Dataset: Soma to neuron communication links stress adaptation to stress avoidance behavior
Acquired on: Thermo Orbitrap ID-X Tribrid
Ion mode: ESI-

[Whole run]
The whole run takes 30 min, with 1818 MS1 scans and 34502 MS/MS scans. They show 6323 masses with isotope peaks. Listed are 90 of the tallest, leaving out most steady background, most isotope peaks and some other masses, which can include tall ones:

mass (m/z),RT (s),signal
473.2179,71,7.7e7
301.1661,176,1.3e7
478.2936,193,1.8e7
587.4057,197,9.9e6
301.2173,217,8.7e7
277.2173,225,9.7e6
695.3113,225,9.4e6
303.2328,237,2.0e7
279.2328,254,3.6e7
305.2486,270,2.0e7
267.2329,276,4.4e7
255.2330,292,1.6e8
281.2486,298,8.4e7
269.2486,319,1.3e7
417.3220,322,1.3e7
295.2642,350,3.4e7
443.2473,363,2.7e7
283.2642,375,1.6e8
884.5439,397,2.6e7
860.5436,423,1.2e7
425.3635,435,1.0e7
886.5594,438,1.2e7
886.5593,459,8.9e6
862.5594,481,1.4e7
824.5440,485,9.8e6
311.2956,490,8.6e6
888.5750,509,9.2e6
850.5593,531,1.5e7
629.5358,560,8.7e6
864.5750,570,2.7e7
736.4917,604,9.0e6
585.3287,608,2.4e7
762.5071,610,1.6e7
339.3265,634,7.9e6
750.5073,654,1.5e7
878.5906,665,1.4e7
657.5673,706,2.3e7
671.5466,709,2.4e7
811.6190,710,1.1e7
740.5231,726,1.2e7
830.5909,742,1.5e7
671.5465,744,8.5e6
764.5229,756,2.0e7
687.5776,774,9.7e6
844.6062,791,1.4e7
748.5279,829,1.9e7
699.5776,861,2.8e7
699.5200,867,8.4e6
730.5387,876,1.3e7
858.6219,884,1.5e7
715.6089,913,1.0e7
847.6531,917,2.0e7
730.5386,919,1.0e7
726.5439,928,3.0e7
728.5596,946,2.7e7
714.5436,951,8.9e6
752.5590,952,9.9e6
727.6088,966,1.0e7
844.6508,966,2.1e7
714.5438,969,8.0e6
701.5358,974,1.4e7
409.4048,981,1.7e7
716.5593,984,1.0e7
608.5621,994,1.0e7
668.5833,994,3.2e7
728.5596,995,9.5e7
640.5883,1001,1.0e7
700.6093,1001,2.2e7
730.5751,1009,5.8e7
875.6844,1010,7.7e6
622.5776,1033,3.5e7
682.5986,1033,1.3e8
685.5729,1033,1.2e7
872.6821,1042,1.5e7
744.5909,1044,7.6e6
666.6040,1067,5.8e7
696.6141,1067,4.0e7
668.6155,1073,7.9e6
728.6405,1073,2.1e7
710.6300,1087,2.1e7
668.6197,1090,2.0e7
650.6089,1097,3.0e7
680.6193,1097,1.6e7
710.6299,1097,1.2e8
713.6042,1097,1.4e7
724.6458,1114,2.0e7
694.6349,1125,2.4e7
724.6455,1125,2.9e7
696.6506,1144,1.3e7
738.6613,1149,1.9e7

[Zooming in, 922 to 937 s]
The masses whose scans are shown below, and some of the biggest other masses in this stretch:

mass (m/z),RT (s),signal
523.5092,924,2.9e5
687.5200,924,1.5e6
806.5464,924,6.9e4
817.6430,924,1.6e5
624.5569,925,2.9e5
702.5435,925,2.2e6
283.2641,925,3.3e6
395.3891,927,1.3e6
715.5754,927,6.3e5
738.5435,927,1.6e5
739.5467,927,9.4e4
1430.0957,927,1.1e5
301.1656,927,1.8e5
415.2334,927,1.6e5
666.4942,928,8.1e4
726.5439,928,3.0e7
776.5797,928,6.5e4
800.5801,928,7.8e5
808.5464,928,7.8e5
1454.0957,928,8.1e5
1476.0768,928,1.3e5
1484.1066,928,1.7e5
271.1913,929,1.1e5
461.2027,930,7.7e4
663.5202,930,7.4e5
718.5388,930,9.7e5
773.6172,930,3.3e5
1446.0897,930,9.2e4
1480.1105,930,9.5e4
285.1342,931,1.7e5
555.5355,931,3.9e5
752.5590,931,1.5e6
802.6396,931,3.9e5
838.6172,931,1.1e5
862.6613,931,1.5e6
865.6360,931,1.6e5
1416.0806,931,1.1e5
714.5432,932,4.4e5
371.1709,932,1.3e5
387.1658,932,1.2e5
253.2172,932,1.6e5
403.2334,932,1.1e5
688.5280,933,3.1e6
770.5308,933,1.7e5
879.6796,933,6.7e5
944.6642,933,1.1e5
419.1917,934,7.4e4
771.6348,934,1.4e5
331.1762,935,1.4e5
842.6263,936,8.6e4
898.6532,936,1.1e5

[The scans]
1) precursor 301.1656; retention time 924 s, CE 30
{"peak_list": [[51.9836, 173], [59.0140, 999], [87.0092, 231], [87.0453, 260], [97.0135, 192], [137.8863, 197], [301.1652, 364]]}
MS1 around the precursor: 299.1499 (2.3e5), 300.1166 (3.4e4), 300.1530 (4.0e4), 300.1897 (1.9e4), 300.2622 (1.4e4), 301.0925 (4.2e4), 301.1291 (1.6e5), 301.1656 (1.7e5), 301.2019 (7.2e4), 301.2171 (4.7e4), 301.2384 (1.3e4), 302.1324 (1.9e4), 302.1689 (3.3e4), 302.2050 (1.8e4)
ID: Ion formula C15H25O6-; adduct and structure open.
Fragment ions:
- 59.0140 C2H3O2-
- 87.0092 C3H3O3-
- 87.0453 C4H7O2-
- 301.1652 C15H25O6- precursor

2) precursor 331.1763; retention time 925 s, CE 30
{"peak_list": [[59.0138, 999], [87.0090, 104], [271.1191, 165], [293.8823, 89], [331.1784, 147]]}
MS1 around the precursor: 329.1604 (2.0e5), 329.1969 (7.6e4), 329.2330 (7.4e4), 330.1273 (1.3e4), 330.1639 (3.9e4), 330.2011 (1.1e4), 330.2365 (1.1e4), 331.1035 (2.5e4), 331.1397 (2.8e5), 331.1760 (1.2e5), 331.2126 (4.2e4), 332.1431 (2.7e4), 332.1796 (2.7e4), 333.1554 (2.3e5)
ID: Ion formula C16H27O7-; adduct and structure open.
Fragment ions:
- 59.0138 C2H3O2-
- 87.0090 C3H3O3-
- 271.1191 C13H19O6- loss of C3H8O
- 331.1784 C16H27O7- precursor

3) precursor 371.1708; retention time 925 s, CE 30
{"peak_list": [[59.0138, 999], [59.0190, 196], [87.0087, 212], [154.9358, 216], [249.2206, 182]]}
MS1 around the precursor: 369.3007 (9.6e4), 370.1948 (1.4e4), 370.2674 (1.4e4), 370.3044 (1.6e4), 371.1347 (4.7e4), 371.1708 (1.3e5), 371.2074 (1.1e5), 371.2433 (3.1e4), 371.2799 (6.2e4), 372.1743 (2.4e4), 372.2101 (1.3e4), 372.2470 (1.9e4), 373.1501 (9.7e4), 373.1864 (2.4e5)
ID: Ion formula C18H27O8-; adduct and structure open.
Fragment ions:
- 59.0138 C2H3O2-
- 87.0087 C3H3O3-

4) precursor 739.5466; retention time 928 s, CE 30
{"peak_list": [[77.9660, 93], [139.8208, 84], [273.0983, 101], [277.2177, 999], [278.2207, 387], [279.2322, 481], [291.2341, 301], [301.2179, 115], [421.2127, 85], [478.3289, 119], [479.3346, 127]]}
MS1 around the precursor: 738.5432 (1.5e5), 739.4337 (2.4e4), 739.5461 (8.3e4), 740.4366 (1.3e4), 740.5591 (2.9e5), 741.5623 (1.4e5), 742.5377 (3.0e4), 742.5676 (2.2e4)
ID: Best ion formula, uncertain: C42H77NO7P-.

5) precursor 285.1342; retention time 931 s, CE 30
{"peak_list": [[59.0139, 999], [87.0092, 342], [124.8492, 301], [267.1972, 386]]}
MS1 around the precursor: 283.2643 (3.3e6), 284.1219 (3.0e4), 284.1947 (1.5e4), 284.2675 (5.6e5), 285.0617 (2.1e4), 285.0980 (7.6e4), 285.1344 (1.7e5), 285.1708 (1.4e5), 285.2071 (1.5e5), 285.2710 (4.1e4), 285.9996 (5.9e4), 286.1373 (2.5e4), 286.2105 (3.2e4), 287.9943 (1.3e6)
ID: Ion formula C14H21O6-; adduct and structure open.
Fragment ions:
- 59.0139 C2H3O2-
- 87.0092 C3H3O3-

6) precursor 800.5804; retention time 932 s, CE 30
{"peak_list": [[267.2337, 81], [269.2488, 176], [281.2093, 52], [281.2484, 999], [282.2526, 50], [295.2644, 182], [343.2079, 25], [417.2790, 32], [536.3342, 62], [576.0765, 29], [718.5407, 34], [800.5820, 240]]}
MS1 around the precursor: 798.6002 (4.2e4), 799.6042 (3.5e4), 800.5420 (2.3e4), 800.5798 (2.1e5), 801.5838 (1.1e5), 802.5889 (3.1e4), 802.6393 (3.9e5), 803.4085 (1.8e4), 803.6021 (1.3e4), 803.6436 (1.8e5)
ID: Ion formula C44H83NO9P-; adduct and structure open. Class: Glycerophospholipids.
Fragment ions:
- 267.2337 C17H31O2-
- 269.2488 C17H33O2-
- 281.2484 C18H33O2-
- 295.2644 C19H35O2-
- 800.5820 C44H83NO9P- precursor

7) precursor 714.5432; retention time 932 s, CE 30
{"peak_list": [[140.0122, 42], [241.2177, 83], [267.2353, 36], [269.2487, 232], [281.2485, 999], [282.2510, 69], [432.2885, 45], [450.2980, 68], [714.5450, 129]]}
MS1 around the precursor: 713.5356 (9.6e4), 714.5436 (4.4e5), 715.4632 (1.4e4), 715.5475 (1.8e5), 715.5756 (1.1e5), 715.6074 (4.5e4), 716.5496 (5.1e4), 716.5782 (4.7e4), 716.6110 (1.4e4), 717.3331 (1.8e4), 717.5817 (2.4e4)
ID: Likely formula C40H78NO7P ([M-H]-, ion C40H77NO7P-). Class: Glycerophospholipids.
Fragment ions:
- 140.0122 C2H7NO4P-
- 241.2177 C15H29O2-
- 269.2487 C17H33O2-
- 281.2485 C18H33O2-
- 432.2885 C22H43NO5P-
- 450.2980 C22H45NO6P-
- 714.5450 C40H77NO7P- precursor

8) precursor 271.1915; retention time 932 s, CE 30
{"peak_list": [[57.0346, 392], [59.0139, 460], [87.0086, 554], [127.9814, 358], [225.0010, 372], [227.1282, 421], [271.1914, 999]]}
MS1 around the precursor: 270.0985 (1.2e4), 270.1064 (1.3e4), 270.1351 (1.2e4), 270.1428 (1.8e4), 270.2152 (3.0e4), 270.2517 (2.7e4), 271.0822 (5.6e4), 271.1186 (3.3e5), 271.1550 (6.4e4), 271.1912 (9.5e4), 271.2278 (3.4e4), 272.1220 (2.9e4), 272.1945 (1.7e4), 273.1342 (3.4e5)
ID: Ion formula C15H27O4-; adduct and structure open.
Fragment ions:
- 57.0346 C3H5O-
- 59.0139 C2H3O2-
- 87.0086 C3H3O3-
- 227.1282 C12H19O4- loss of C3H8
- 271.1914 C15H27O4- precursor

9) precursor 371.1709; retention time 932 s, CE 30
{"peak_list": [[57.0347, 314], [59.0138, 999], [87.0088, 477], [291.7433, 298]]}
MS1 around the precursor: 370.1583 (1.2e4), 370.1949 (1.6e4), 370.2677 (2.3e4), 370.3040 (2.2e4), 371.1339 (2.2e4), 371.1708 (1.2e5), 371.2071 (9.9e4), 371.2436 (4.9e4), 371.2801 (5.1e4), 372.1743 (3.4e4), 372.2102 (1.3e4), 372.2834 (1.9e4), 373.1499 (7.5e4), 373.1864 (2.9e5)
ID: Ion formula C18H27O8-; adduct and structure open.
Fragment ions:
- 57.0347 C3H5O-
- 59.0138 C2H3O2-
- 87.0088 C3H3O3-

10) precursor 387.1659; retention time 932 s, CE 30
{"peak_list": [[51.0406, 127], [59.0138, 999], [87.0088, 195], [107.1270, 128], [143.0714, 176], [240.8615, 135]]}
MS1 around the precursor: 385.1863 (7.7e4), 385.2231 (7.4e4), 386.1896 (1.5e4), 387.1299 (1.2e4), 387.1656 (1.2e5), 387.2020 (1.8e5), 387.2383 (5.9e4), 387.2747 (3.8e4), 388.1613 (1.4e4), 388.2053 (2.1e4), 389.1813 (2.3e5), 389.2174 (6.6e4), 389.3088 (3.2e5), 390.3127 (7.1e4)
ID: Ion formula C18H27O9-; adduct and structure open.
Fragment ions:
- 59.0138 C2H3O2-
- 87.0088 C3H3O3-
- 143.0714 C7H11O3-

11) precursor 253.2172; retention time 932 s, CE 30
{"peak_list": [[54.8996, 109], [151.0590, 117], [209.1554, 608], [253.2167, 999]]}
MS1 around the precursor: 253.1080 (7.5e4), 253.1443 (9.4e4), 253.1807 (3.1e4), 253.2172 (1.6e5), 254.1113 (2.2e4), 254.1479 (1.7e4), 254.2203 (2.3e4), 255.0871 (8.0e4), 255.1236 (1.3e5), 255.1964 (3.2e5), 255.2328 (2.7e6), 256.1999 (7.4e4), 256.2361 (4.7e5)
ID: Ion formula C16H29O2-; adduct and structure open. Possibly formed in the source.
Fragment ions:
- 209.1554 C13H21O2- loss of C3H8
- 253.2167 C16H29O2- precursor

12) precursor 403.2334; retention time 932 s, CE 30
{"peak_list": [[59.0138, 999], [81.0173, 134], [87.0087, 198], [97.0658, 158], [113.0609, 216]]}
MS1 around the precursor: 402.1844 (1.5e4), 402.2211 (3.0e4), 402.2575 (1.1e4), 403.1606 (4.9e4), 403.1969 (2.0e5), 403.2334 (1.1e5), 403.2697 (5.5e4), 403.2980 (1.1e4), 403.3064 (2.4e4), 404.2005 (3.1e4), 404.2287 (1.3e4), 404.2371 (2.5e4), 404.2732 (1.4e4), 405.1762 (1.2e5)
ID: Ion formula C20H35O8-; adduct and structure open.
Fragment ions:
- 59.0138 C2H3O2-
- 87.0087 C3H3O3-
- 97.0658 C6H9O-
- 113.0609 C6H9O2-

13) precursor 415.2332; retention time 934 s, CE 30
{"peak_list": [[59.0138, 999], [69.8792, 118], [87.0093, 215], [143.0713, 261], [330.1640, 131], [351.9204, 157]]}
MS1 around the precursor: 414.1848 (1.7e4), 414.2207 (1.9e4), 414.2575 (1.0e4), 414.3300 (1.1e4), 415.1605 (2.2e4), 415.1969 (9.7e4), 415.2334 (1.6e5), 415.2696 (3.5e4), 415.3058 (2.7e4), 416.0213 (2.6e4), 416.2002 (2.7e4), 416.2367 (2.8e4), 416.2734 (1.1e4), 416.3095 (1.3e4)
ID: Ion formula C21H35O8-; adduct and structure open.
Fragment ions:
- 59.0138 C2H3O2-
- 87.0093 C3H3O3-
- 143.0713 C7H11O3-

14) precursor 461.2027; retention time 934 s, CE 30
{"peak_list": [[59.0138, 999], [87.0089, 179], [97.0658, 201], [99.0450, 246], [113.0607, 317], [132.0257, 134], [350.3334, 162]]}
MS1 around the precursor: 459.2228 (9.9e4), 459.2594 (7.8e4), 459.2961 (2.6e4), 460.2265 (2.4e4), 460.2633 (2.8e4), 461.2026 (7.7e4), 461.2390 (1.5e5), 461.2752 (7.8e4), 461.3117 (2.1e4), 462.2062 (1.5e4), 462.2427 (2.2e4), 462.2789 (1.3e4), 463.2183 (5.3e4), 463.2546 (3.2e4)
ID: Ion formula C21H33O11-; adduct and structure open.
Fragment ions:
- 59.0138 C2H3O2-
- 87.0089 C3H3O3-
- 97.0658 C6H9O-
- 99.0450 C5H7O2-
- 113.0607 C6H9O2-

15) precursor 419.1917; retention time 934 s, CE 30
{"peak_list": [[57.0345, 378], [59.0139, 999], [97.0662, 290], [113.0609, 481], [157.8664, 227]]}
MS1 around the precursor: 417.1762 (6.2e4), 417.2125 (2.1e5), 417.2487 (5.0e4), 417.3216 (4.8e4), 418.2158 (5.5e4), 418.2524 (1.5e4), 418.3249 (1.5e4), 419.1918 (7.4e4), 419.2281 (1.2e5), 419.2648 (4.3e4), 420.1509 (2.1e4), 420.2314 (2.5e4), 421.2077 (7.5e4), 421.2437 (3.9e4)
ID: Ion formula C19H31O10-; adduct and structure open.
Fragment ions:
- 57.0345 C3H5O-
- 59.0139 C2H3O2-
- 97.0662 C6H9O-
- 113.0609 C6H9O2-

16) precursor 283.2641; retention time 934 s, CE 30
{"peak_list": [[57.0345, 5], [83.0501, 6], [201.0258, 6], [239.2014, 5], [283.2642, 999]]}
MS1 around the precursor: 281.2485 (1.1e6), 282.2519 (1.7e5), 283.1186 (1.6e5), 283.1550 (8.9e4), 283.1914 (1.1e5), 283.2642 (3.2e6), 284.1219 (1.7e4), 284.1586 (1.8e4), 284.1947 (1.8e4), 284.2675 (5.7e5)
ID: Ion formula C18H35O2-; adduct and structure open. Possibly formed in the source.
Fragment ions:
- 57.0345 C3H5O-
- 83.0501 C5H7O-
- 239.2014 C15H27O2- loss of C3H8
- 283.2642 C18H35O2- precursor

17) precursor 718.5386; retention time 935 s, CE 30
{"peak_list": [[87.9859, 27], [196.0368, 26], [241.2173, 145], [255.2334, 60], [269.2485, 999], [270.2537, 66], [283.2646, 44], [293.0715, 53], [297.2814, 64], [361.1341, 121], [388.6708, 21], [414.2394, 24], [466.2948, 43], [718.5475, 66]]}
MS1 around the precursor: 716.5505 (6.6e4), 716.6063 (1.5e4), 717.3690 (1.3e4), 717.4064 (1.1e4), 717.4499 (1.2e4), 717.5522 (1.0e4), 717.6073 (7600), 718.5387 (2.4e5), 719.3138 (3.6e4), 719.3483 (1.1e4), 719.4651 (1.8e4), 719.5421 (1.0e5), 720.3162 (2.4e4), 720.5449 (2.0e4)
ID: Lipid: PE 17:0_17:0 (C39H78NO8P, [M-H]-). The spectrum gives chain length, not branching or attachment site.
Fragment ions:
- 241.2173 C15H29O2-
- 255.2334 C16H31O2-
- 269.2485 C17H33O2-
- 283.2646 C18H35O2-
- 466.2948 C22H45NO7P-
- 718.5475 C39H77NO8P- precursor

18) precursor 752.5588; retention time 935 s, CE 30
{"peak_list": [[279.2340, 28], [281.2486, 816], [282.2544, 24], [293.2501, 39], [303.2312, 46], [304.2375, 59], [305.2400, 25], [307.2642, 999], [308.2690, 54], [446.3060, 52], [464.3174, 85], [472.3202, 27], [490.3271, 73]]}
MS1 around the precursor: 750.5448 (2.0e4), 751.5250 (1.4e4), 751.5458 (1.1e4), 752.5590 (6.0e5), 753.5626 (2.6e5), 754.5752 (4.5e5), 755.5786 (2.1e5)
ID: Likely formula C43H80NO7P ([M-H]-, ion C43H79NO7P-). Class: Glycerophospholipids.
Fragment ions:
- 281.2486 C18H33O2-
- 307.2642 C20H35O2-

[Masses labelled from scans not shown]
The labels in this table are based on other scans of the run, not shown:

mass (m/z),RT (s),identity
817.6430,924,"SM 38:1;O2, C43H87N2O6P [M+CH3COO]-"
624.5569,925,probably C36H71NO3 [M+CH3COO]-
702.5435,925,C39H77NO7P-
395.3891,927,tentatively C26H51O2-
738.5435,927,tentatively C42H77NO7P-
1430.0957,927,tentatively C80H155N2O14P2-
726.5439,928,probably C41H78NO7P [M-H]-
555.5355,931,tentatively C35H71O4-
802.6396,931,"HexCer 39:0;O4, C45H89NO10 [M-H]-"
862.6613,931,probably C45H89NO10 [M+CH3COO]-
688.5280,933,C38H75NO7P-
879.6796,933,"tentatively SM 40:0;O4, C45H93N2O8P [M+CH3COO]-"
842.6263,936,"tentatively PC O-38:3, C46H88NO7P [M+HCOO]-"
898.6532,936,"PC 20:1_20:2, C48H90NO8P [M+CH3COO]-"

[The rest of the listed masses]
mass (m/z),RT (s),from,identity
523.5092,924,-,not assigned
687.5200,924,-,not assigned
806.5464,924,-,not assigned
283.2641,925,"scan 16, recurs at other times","C18H35O2- (perhaps background, or a peak's tail)"
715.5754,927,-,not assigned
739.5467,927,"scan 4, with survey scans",probably an isotope peak of 738.5435
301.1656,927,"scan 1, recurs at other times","C15H25O6- (perhaps background, or a peak's tail)"
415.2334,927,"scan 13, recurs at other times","C21H35O8- (perhaps background, or a peak's tail)"
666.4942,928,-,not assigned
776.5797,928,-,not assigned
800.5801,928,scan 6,C44H83NO9P-
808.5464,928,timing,probably [M-H+CH3COONa]- of the molecule that gives 726.5439 (C41H78NO7P)
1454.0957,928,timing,probably [2M-H]- of the molecule that gives 726.5439 (C41H78NO7P)
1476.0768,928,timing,probably [2M+Na-2H]- of the molecule that gives 726.5439 (C41H78NO7P)
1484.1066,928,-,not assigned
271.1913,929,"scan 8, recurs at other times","C15H27O4- (perhaps background, or a peak's tail)"
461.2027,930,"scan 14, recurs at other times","C21H33O11- (perhaps background, or a peak's tail)"
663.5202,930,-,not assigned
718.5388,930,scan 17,"PE 17:0_17:0, C39H78NO8P [M-H]-"
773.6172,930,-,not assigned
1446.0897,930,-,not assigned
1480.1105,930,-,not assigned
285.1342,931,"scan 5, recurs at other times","C14H21O6- (perhaps background, or a peak's tail)"
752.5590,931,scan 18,probably C43H80NO7P [M-H]-
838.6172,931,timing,probably [M+Cl]- of the molecule that gives 802.6396 (HexCer 39:0;O4)
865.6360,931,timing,probably [M+NO3]- of the molecule that gives 802.6396 (HexCer 39:0;O4)
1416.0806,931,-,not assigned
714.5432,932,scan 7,probably C40H78NO7P [M-H]-
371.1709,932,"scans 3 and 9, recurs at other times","C18H27O8- (perhaps background, or a peak's tail)"
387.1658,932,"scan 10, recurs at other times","C18H27O9- (perhaps background, or a peak's tail)"
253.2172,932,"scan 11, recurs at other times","C16H29O2- (perhaps background, or a peak's tail)"
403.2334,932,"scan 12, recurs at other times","C20H35O8- (perhaps background, or a peak's tail)"
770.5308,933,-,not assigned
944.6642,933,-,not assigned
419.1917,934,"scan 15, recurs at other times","C19H31O10- (perhaps background, or a peak's tail)"
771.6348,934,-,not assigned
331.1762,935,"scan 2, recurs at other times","C16H27O7- (perhaps background, or a peak's tail)"

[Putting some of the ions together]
- At 928 s, 4 masses probably come from one molecule, C41H78NO7P: 726.5439 [M-H]-, 808.5464 [M-H+CH3COONa]-, 1454.0957 [2M-H]- and 1476.0768 [2M+Na-2H]-.
- At 931 s, 3 masses probably come from one molecule, HexCer 39:0;O4 (C45H89NO10): 802.6396 [M-H]-, 838.6172 [M+Cl]- and 865.6360 [M+NO3]-.